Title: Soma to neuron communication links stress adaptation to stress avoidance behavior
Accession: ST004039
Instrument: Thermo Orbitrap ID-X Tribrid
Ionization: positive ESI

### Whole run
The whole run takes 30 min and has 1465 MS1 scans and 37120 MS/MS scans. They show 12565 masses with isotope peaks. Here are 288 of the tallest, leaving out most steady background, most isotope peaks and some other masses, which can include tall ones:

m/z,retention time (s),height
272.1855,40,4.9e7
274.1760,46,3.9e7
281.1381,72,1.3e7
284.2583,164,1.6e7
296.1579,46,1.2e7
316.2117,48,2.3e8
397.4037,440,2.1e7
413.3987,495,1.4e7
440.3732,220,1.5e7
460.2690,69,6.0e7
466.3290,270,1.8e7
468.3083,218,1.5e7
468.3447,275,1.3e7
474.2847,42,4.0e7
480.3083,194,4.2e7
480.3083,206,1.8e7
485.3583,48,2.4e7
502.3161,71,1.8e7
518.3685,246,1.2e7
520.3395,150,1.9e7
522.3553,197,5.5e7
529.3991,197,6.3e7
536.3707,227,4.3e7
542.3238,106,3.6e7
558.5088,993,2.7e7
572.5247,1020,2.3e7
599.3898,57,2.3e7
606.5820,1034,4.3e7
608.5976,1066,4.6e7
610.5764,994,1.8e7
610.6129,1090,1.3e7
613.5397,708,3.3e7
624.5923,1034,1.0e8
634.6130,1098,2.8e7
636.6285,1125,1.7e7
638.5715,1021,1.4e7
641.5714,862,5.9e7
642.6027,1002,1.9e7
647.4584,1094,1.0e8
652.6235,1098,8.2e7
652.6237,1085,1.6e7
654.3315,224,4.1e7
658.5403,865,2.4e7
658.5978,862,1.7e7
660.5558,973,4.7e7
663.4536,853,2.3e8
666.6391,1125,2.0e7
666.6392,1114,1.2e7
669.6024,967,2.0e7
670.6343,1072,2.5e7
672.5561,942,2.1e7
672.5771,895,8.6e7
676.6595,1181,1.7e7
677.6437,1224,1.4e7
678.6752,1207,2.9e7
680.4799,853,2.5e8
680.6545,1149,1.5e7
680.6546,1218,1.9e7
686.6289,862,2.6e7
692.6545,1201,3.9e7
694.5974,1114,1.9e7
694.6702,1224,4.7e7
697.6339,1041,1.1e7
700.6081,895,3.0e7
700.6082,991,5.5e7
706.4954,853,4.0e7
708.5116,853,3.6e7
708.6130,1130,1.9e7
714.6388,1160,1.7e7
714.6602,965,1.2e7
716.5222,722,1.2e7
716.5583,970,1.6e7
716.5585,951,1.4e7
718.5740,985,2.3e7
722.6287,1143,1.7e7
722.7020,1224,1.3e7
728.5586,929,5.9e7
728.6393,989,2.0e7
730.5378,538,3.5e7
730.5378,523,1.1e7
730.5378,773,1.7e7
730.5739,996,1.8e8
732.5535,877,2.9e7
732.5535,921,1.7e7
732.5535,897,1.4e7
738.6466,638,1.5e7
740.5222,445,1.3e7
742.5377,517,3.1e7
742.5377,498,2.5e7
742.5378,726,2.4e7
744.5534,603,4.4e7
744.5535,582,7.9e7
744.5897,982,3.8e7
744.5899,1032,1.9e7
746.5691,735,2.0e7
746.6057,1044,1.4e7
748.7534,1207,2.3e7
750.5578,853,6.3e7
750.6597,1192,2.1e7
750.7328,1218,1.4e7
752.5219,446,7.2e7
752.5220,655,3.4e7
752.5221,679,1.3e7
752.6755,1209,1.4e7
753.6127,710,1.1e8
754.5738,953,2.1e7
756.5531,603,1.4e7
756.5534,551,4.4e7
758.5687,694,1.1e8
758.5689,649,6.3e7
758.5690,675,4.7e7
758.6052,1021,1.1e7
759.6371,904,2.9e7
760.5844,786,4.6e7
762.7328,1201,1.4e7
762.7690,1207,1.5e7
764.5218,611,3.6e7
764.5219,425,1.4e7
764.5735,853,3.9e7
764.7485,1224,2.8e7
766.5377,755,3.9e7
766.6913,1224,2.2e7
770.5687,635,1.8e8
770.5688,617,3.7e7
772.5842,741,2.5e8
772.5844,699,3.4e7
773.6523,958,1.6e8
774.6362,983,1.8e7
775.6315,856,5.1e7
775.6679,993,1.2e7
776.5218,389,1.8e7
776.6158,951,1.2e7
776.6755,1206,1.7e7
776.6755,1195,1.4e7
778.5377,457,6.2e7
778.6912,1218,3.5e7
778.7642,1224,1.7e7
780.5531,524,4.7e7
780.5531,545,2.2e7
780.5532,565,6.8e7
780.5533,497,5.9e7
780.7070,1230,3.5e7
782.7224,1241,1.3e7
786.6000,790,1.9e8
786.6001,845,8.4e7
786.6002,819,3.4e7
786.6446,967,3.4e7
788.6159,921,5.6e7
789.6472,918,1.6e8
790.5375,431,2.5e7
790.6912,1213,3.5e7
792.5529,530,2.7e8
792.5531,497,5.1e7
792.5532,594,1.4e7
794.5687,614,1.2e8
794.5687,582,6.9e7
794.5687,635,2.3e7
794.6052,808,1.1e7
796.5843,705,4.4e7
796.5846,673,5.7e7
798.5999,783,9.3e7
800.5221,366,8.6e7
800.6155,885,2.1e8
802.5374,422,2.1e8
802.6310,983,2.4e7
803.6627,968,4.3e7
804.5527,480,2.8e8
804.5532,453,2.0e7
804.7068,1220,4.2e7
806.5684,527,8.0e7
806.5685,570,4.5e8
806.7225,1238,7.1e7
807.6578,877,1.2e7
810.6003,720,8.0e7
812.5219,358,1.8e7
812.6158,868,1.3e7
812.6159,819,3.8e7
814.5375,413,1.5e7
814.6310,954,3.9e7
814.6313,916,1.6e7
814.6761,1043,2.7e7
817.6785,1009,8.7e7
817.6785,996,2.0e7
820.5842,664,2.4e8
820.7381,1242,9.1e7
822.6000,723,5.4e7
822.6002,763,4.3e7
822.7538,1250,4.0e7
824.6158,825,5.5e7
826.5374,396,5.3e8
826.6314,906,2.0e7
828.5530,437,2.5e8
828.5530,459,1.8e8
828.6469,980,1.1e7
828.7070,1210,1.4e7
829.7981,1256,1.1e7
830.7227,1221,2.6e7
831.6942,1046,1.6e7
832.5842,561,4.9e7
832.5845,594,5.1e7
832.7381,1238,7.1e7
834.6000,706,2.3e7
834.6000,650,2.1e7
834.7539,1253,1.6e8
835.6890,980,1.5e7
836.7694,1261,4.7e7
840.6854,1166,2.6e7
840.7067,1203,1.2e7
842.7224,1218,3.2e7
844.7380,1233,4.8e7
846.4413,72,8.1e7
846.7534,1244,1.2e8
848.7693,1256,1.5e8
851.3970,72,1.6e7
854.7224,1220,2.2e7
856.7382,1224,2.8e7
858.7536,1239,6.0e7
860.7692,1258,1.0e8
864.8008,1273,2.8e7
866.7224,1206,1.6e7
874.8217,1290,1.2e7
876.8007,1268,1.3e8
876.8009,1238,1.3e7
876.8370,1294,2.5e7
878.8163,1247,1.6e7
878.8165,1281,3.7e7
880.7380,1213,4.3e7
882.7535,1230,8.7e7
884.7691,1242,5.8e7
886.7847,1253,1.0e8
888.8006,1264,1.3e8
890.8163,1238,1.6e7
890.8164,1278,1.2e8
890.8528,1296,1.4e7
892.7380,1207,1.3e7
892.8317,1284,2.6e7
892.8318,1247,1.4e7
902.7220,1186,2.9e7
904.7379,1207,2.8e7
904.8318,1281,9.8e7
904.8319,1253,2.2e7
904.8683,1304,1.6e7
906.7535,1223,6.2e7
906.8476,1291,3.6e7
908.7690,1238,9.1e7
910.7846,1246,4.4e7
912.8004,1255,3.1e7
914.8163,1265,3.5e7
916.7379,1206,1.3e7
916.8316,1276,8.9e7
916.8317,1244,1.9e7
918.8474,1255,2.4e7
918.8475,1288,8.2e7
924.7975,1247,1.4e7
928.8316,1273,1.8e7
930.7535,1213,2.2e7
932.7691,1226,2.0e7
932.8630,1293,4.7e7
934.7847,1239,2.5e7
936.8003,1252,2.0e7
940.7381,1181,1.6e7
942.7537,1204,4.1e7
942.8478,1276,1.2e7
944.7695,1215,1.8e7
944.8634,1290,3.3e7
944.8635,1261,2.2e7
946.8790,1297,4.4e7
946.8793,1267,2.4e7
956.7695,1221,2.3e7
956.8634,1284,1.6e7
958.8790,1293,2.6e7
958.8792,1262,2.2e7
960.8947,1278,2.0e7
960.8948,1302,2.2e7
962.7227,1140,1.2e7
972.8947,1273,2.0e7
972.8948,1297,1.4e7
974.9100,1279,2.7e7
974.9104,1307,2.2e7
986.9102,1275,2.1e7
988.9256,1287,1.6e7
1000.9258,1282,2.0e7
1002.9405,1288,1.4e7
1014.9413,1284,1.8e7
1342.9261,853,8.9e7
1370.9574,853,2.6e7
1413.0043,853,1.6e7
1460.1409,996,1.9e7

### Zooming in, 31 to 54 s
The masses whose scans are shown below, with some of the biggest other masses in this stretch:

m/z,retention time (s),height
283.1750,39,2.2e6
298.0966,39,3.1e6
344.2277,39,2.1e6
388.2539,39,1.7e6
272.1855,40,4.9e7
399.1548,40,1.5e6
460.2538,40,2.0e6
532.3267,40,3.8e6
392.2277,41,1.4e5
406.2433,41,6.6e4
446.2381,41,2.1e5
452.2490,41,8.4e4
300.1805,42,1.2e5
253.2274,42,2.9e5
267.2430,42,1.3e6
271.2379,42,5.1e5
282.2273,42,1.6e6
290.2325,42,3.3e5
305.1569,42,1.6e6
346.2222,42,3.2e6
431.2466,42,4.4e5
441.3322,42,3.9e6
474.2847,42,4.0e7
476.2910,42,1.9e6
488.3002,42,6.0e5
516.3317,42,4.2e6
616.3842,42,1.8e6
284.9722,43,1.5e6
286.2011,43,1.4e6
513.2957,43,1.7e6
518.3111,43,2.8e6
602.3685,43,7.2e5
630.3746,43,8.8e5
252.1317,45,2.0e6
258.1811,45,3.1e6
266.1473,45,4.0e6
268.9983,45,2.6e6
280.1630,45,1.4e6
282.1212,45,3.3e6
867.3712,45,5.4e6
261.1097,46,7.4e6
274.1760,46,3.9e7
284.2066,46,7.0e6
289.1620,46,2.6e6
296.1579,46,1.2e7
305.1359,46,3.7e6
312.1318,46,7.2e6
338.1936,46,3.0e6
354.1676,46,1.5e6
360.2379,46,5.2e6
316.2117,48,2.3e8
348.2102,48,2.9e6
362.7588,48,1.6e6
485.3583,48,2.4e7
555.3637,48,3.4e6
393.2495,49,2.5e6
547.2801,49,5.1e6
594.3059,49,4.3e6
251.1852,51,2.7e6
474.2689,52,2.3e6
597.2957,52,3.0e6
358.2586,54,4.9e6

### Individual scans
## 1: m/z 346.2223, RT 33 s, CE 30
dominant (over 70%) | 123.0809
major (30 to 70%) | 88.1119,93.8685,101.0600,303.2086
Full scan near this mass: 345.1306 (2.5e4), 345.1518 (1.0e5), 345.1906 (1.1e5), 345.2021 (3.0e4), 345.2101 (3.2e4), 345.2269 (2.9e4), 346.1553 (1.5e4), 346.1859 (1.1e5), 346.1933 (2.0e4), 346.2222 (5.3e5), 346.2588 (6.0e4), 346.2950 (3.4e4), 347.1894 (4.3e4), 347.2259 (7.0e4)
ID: Tentative composition C17H32NO6+. (p = 0.55).
Annotated peaks: m/z 88.1119 C5H14N+; m/z 101.0600 C5H9O2+; m/z 123.0809 C8H11O+

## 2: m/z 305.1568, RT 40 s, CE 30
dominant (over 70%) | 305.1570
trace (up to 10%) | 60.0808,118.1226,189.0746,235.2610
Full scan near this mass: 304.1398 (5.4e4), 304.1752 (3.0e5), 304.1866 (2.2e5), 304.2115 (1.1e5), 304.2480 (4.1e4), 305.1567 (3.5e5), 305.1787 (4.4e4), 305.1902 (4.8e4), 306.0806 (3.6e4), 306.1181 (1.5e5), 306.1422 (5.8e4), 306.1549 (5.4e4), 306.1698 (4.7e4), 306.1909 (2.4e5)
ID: The ion is C12H26NaO7+. This ion alone may not settle the call.

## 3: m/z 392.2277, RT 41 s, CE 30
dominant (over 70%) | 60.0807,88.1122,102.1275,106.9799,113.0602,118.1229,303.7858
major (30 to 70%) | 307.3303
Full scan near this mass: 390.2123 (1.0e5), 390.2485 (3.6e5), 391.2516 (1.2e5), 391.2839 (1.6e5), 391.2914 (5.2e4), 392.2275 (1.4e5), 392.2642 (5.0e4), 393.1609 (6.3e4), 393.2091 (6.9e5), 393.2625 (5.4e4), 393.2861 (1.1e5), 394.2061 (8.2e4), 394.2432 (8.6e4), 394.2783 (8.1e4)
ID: Tentative composition C18H34NO8+. This scan alone may not settle the call. (p = 0.73).
Annotated peaks: m/z 60.0807 C3H10N+; m/z 88.1122 C5H14N+; m/z 102.1275 C6H16N+; m/z 113.0602 C6H9O2+; m/z 118.1229 C6H16NO+

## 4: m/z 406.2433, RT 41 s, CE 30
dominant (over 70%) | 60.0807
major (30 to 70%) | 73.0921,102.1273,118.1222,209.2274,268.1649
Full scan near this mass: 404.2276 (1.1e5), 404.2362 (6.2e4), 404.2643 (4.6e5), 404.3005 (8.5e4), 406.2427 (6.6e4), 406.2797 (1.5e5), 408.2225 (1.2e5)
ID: Tentative composition C19H36NO8+. This scan alone may not settle the call. (p = 0.71) The spectrum may be mixed.
Annotated peaks: m/z 60.0807 C3H10N+; m/z 102.1273 C6H16N+; m/z 118.1222 C6H16NO+

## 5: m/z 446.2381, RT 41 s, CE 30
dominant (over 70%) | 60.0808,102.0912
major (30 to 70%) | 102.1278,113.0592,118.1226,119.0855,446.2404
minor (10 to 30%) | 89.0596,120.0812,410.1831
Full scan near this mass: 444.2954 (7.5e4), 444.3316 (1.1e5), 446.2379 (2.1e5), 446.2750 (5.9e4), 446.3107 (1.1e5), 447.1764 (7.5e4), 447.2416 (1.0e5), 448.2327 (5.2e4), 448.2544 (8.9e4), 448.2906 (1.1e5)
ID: Tentative formulas, best first: C21H36NO9+, score 0.88. If C21H36NO9+: assigned ions: 119.0855 C9H11+, 113.0592 C6H9O2+, 89.0596 C4H9O2+. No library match.

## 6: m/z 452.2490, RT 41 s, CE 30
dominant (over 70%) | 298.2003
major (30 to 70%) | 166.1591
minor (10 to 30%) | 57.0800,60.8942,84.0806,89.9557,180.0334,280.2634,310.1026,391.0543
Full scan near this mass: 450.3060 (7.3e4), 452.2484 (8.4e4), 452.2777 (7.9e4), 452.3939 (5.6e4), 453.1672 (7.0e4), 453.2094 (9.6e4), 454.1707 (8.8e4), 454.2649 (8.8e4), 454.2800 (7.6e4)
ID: Low-mass fragments fit 166.1591 C11H20N+, 84.0806 C5H10N+. Possible markers: 84.0806 (lysine or pipecolate immonium). Tentative formulas, best first: C20H38NO10+, score 0.47. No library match. The spectrum may be mixed.

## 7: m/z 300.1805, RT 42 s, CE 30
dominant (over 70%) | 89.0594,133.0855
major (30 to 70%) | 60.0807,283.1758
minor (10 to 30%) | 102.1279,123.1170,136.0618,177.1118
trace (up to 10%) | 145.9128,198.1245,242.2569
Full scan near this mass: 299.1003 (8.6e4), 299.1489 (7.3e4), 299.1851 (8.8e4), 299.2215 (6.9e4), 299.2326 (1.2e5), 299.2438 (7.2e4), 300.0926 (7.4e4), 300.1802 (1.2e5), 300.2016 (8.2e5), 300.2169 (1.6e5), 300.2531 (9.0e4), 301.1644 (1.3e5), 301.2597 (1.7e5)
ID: The ion is C15H26NO5+. (p = 0.99).
Annotated peaks: m/z 60.0807 C3H10N+; m/z 89.0594 C4H9O2+; m/z 102.1279 C6H16N+; m/z 123.1170 C9H15+; m/z 133.0855 C6H13O3+; m/z 177.1118 C8H17O4+

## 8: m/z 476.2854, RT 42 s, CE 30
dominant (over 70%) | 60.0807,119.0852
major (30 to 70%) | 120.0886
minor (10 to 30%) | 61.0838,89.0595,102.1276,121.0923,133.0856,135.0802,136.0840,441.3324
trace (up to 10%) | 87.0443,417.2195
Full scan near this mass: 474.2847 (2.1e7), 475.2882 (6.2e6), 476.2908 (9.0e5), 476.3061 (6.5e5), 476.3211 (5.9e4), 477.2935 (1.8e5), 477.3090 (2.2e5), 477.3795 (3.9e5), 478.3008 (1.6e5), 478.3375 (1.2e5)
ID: Low-mass fragments fit 135.0802 C9H11O+, 133.0856 C6H13O3+, 119.0852 C9H11+, 102.1276 C6H16N+, 89.0595 C4H9O2+, 60.0807 C3H10N+. Possible markers: 133.0856 (polyethylene glycol unit), 89.0595 (polyethylene glycol unit). No formula scored well. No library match.

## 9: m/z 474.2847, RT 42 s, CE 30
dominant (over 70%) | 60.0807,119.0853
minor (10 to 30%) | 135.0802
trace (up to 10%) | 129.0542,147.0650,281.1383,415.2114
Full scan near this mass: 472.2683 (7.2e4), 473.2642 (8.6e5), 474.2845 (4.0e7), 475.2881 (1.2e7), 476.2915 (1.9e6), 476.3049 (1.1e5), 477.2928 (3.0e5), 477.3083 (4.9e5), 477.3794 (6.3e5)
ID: Level 4: C27H40NO6+.
Annotated peaks: m/z 60.0807 C3H10N+; m/z 119.0853 C9H11+; m/z 135.0802 C9H11O+; m/z 415.2114 C24H31O6+ (C3H9N lost)

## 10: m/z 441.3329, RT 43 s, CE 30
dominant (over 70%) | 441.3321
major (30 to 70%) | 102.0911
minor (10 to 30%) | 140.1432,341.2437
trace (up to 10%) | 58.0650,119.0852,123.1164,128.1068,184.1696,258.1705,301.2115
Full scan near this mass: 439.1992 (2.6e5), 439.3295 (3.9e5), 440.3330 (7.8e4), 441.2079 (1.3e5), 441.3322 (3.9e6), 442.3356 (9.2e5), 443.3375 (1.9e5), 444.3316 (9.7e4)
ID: Ion C24H45N2O5+, likely [M+H]+ of C24H44N2O5; structure open. (p = 0.99). Class: Piperidines.
Annotated peaks: m/z 58.0650 C3H8N+; m/z 102.0911 C5H12NO+; m/z 119.0852 C9H11+; m/z 123.1164 C9H15+; m/z 140.1432 C9H18N+; m/z 184.1696 C11H22NO+; m/z 301.2115 C15H29N2O4+; m/z 341.2437 C18H33N2O4+; m/z 441.3321 C24H45N2O5+ precursor
Structure candidates for C24H44N2O5 [M+H]+, most likely first: CC1(C)CC(OC(=O)CCC(=O)OC2CC(C)(C)N(CCO)C(C)(C)C2)CC(C)(C)N1 (in silico), p=0.12; other, p=0.88

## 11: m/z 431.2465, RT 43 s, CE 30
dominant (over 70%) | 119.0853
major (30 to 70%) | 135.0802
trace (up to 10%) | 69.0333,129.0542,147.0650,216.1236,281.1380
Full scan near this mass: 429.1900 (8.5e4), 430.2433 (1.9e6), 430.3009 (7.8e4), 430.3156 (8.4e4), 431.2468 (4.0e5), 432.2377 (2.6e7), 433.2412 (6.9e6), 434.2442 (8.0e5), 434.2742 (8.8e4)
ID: The ion is C21H36NO8+. The selected precursor is its M+1 isotope peak. (p = 0.95)

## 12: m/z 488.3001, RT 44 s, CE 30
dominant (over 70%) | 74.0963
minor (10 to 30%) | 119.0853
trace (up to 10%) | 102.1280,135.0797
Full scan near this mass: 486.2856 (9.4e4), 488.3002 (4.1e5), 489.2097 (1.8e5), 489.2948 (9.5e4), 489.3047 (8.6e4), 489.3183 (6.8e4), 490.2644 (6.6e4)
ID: Tentative composition C28H42NO6+. This scan alone may not settle the call. (p = 0.83).
Annotated peaks: m/z 74.0963 C4H12N+; m/z 102.1280 C6H16N+; m/z 119.0853 C9H11+; m/z 135.0797 C9H11O+

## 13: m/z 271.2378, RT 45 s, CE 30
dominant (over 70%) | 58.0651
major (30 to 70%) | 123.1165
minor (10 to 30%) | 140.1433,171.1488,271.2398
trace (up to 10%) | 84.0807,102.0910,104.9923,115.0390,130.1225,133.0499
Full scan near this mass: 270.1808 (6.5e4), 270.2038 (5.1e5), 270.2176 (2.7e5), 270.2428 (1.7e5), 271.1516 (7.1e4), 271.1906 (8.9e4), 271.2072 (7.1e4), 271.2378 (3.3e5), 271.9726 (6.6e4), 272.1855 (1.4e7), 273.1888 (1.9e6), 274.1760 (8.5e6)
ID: Ion C15H31N2O2+, likely [M+H]+ of C15H30N2O2; structure open. (p = 0.89).
Annotated peaks: m/z 58.0651 C3H8N+; m/z 84.0807 C5H10N+; m/z 102.0910 C5H12NO+; m/z 123.1165 C9H15+; m/z 140.1433 C9H18N+; m/z 171.1488 C9H19N2O+; m/z 271.2398 C15H31N2O2+ precursor

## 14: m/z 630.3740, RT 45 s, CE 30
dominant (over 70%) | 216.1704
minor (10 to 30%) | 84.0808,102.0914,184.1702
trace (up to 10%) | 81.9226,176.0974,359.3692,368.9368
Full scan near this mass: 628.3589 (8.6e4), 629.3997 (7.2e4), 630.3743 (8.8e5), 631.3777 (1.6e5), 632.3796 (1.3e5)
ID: Low-mass fragments fit 102.0914 C5H12NO+, 84.0808 C5H10N+. Possible markers: 84.0808 (lysine or pipecolate immonium). Tentative formulas, best first: C34H52N3O8+, score 0.09. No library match.

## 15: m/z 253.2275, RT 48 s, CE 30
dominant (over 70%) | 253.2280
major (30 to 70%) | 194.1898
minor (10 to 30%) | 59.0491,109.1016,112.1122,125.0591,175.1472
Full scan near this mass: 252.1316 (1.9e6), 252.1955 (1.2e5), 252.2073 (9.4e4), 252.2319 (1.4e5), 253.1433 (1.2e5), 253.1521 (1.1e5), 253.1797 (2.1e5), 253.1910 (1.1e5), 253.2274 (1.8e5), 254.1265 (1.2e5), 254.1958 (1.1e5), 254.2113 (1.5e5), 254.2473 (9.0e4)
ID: The ion is C15H29N2O+. This scan alone may not settle the call. (p = 0.91) The spectrum may be mixed.
Annotated peaks: m/z 59.0491 C3H7O+; m/z 109.1016 C8H13+; m/z 112.1122 C7H14N+; m/z 175.1472 C13H19+; m/z 194.1898 C13H24N+ (C2H5NO lost); m/z 253.2280 C15H29N2O+ precursor

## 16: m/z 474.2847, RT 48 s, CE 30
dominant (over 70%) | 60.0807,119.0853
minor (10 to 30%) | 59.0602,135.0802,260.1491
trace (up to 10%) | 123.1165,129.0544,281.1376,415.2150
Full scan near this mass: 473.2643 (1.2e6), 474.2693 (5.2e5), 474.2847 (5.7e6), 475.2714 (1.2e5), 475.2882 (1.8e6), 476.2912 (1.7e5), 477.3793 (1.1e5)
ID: Low-mass fragments fit 135.0802 C9H11O+, 119.0853 C9H11+, 60.0807 C3H10N+, 59.0602 C2H7N2+. No formula scored well. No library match.

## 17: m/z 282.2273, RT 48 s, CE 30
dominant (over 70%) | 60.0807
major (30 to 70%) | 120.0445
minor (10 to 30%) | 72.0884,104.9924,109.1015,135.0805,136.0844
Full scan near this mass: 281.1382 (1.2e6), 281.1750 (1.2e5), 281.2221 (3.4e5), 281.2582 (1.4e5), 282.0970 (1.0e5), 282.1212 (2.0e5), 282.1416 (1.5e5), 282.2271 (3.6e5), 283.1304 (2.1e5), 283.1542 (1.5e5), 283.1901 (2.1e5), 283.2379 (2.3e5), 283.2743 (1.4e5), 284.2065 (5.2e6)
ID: Low-mass fragments fit 60.0807 C3H10N+. No formula scored well. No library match. The spectrum may be mixed.

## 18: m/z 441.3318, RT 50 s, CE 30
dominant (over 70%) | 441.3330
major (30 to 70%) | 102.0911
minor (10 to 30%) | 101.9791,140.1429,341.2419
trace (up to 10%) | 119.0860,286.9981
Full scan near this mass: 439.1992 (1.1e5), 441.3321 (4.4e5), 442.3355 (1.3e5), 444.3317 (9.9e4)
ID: Ion C24H45N2O5+, likely [M+H]+ of C24H44N2O5; structure open. (p = 0.92). Class: Piperidines. This scan alone may not settle the call.
Annotated peaks: m/z 102.0911 C5H12NO+; m/z 119.0860 C9H11+; m/z 140.1429 C9H18N+; m/z 341.2419 C18H33N2O4+; m/z 441.3330 C24H45N2O5+ precursor
Structure candidates for C24H44N2O5 [M+H]+, most likely first: CC1(C)CC(OC(=O)CCC(=O)OC2CC(C)(C)N(CCO)C(C)(C)C2)CC(C)(C)N1 (in silico), p=0.11; other, p=0.89

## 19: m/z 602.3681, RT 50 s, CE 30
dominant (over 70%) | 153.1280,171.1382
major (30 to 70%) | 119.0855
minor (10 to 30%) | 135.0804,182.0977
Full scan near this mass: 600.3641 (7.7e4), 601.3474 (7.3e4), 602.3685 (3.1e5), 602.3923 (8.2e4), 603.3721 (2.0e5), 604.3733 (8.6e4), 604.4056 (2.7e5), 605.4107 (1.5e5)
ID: Low-mass fragments fit 135.0804 C9H11O+, 119.0855 C9H11+. No formula scored well. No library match.

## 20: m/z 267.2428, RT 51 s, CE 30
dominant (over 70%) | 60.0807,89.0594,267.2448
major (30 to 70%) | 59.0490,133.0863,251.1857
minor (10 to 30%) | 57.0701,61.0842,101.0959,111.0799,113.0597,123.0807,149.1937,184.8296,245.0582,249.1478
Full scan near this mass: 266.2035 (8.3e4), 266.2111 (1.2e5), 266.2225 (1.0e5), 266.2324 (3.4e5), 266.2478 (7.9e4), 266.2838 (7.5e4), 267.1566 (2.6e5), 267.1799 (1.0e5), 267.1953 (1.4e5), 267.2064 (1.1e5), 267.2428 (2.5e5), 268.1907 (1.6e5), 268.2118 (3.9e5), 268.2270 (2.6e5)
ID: Low-mass fragments fit 111.0799 C7H11O+, 101.0959 C6H13O+, 60.0807 C3H10N+, 59.0490 C3H7O+, 57.0701 C4H9+. No formula scored well. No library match. The spectrum may be mixed.

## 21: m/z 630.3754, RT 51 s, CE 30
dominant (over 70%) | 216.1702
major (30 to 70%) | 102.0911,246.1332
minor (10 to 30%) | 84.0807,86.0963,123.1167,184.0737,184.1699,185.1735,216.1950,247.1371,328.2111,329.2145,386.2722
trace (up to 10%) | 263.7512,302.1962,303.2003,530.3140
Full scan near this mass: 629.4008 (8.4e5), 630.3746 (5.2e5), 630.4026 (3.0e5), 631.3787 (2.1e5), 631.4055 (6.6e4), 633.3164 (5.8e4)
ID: Low-mass fragments fit 123.1167 C9H15+, 102.0911 C5H12NO+, 86.0963 C5H12N+, 84.0807 C5H10N+. Possible markers: 84.0807 (lysine or pipecolate immonium). No formula scored well. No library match.

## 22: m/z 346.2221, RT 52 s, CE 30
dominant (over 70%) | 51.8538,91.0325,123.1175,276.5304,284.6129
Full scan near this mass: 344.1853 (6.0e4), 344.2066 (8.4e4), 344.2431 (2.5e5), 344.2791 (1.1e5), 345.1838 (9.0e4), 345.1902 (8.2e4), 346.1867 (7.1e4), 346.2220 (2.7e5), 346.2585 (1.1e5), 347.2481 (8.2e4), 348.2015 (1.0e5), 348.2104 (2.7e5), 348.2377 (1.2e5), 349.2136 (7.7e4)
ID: The ion is C17H32NO6+. This scan alone may not settle the call. Some main peaks are unassigned, so the spectrum may be mixed.

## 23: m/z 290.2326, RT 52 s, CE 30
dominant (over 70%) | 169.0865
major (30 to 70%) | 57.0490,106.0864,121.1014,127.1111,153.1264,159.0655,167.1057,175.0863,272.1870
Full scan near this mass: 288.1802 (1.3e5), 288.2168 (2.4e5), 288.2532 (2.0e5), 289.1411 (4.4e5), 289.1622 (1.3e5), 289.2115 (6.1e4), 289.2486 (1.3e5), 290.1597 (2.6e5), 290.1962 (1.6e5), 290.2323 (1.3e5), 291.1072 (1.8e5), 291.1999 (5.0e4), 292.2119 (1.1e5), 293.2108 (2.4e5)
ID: Tentative composition C15H32NO4+. This ion alone may not settle the call. The spectrum may be mixed.

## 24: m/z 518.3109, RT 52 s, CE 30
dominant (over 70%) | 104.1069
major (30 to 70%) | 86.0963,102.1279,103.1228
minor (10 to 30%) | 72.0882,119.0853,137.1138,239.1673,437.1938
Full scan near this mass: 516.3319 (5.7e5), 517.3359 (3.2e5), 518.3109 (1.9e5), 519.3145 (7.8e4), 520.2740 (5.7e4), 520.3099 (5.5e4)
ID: Low-mass fragments fit 119.0853 C9H11+, 104.1069 C5H14NO+, 103.1228 C5H15N2+, 102.1279 C6H16N+, 86.0963 C5H12N+. Possible markers: 104.1069 (choline), 86.0963 (leucine or isoleucine immonium). No formula scored well. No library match.

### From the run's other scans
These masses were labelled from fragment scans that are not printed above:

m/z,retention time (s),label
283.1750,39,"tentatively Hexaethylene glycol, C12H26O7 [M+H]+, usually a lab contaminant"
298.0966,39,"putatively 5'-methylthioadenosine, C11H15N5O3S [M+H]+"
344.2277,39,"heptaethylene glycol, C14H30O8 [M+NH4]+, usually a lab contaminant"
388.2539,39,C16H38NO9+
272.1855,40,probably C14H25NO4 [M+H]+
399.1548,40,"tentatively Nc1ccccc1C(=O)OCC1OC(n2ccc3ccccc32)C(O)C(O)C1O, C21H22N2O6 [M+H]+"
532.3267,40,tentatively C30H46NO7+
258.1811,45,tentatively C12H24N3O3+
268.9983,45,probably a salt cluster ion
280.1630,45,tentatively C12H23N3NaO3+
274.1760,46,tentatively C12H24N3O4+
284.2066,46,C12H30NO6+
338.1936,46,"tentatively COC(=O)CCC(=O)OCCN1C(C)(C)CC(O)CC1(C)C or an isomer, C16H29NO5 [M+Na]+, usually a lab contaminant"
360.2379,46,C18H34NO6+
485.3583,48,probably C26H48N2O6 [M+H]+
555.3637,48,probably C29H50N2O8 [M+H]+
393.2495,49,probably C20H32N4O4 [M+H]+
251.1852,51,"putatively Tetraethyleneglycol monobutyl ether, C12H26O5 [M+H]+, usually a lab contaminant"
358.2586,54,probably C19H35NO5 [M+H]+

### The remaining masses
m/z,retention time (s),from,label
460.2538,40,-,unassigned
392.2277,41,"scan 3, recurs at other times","tentatively C18H34NO8+ (perhaps background, or a peak's tail)"
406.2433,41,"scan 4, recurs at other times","tentatively C19H36NO8+ (the spectrum may be mixed) (perhaps background, or a peak's tail)"
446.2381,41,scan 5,unassigned
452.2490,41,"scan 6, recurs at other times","unassigned (perhaps background, or a peak's tail)"
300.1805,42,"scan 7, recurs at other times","C15H26NO5+ (perhaps background, or a peak's tail)"
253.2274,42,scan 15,probably C15H29N2O+ (the spectrum may be mixed)
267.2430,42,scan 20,unassigned
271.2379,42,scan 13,probably C15H30N2O2 [M+H]+
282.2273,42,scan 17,unassigned
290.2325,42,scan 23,tentatively C15H32NO4+ (the spectrum may be mixed)
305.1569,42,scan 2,probably C12H26NaO7+
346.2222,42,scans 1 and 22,tentatively C17H32NO6+
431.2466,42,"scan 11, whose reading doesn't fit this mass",unassigned
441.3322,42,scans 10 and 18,probably C24H44N2O5 [M+H]+
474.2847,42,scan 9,C27H40NO6+
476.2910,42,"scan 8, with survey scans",probably an isotope peak of 474.2847
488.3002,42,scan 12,tentatively C28H42NO6+
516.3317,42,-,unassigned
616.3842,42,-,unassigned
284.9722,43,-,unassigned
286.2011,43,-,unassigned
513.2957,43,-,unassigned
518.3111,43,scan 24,unassigned
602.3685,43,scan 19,unassigned
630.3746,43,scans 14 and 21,unassigned
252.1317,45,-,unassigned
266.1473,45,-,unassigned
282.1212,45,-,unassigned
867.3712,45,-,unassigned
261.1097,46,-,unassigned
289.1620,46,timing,probably [M+Na]+ of the molecule that gives 284.2066 (C12H26O6)
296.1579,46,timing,probably [M+Na]+ of the molecule that gives 274.1760 (tentatively C12H23N3O4)
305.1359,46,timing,probably [M+K]+ of the molecule that gives 284.2066 (C12H26O6)
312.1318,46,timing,probably [M+K]+ of the molecule that gives 274.1760 (tentatively C12H23N3O4)
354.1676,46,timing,"probably [M+K]+ of the molecule that gives 338.1936 (tentatively COC(=O)CCC(=O)OCCN1C(C)(C)CC(O)CC1(C)C or an isomer), usually a lab contaminant"
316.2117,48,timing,"probably [M+H]+ of the molecule that gives 338.1936 (tentatively COC(=O)CCC(=O)OCCN1C(C)(C)CC(O)CC1(C)C or an isomer), usually a lab contaminant"
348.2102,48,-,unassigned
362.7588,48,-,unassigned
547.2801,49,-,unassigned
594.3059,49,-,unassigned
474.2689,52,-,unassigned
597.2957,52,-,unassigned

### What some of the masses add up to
- At 46 s, 3 masses probably come from one molecule, tentatively COC(=O)CCC(=O)OCCN1C(C)(C)CC(O)CC1(C)C or an isomer (C16H29NO5), usually a lab contaminant: 338.1936 [M+Na]+, 316.2117 [M+H]+ and 354.1676 [M+K]+.
- At 46 s, 3 masses probably come from one molecule, C12H23N3O4: 274.1760 [M+H]+, 296.1579 [M+Na]+ and 312.1318 [M+K]+.
- At 46 s, 3 masses probably come from one molecule, C12H26O6: 284.2066 [M+NH4]+, 289.1620 [M+Na]+ and 305.1359 [M+K]+.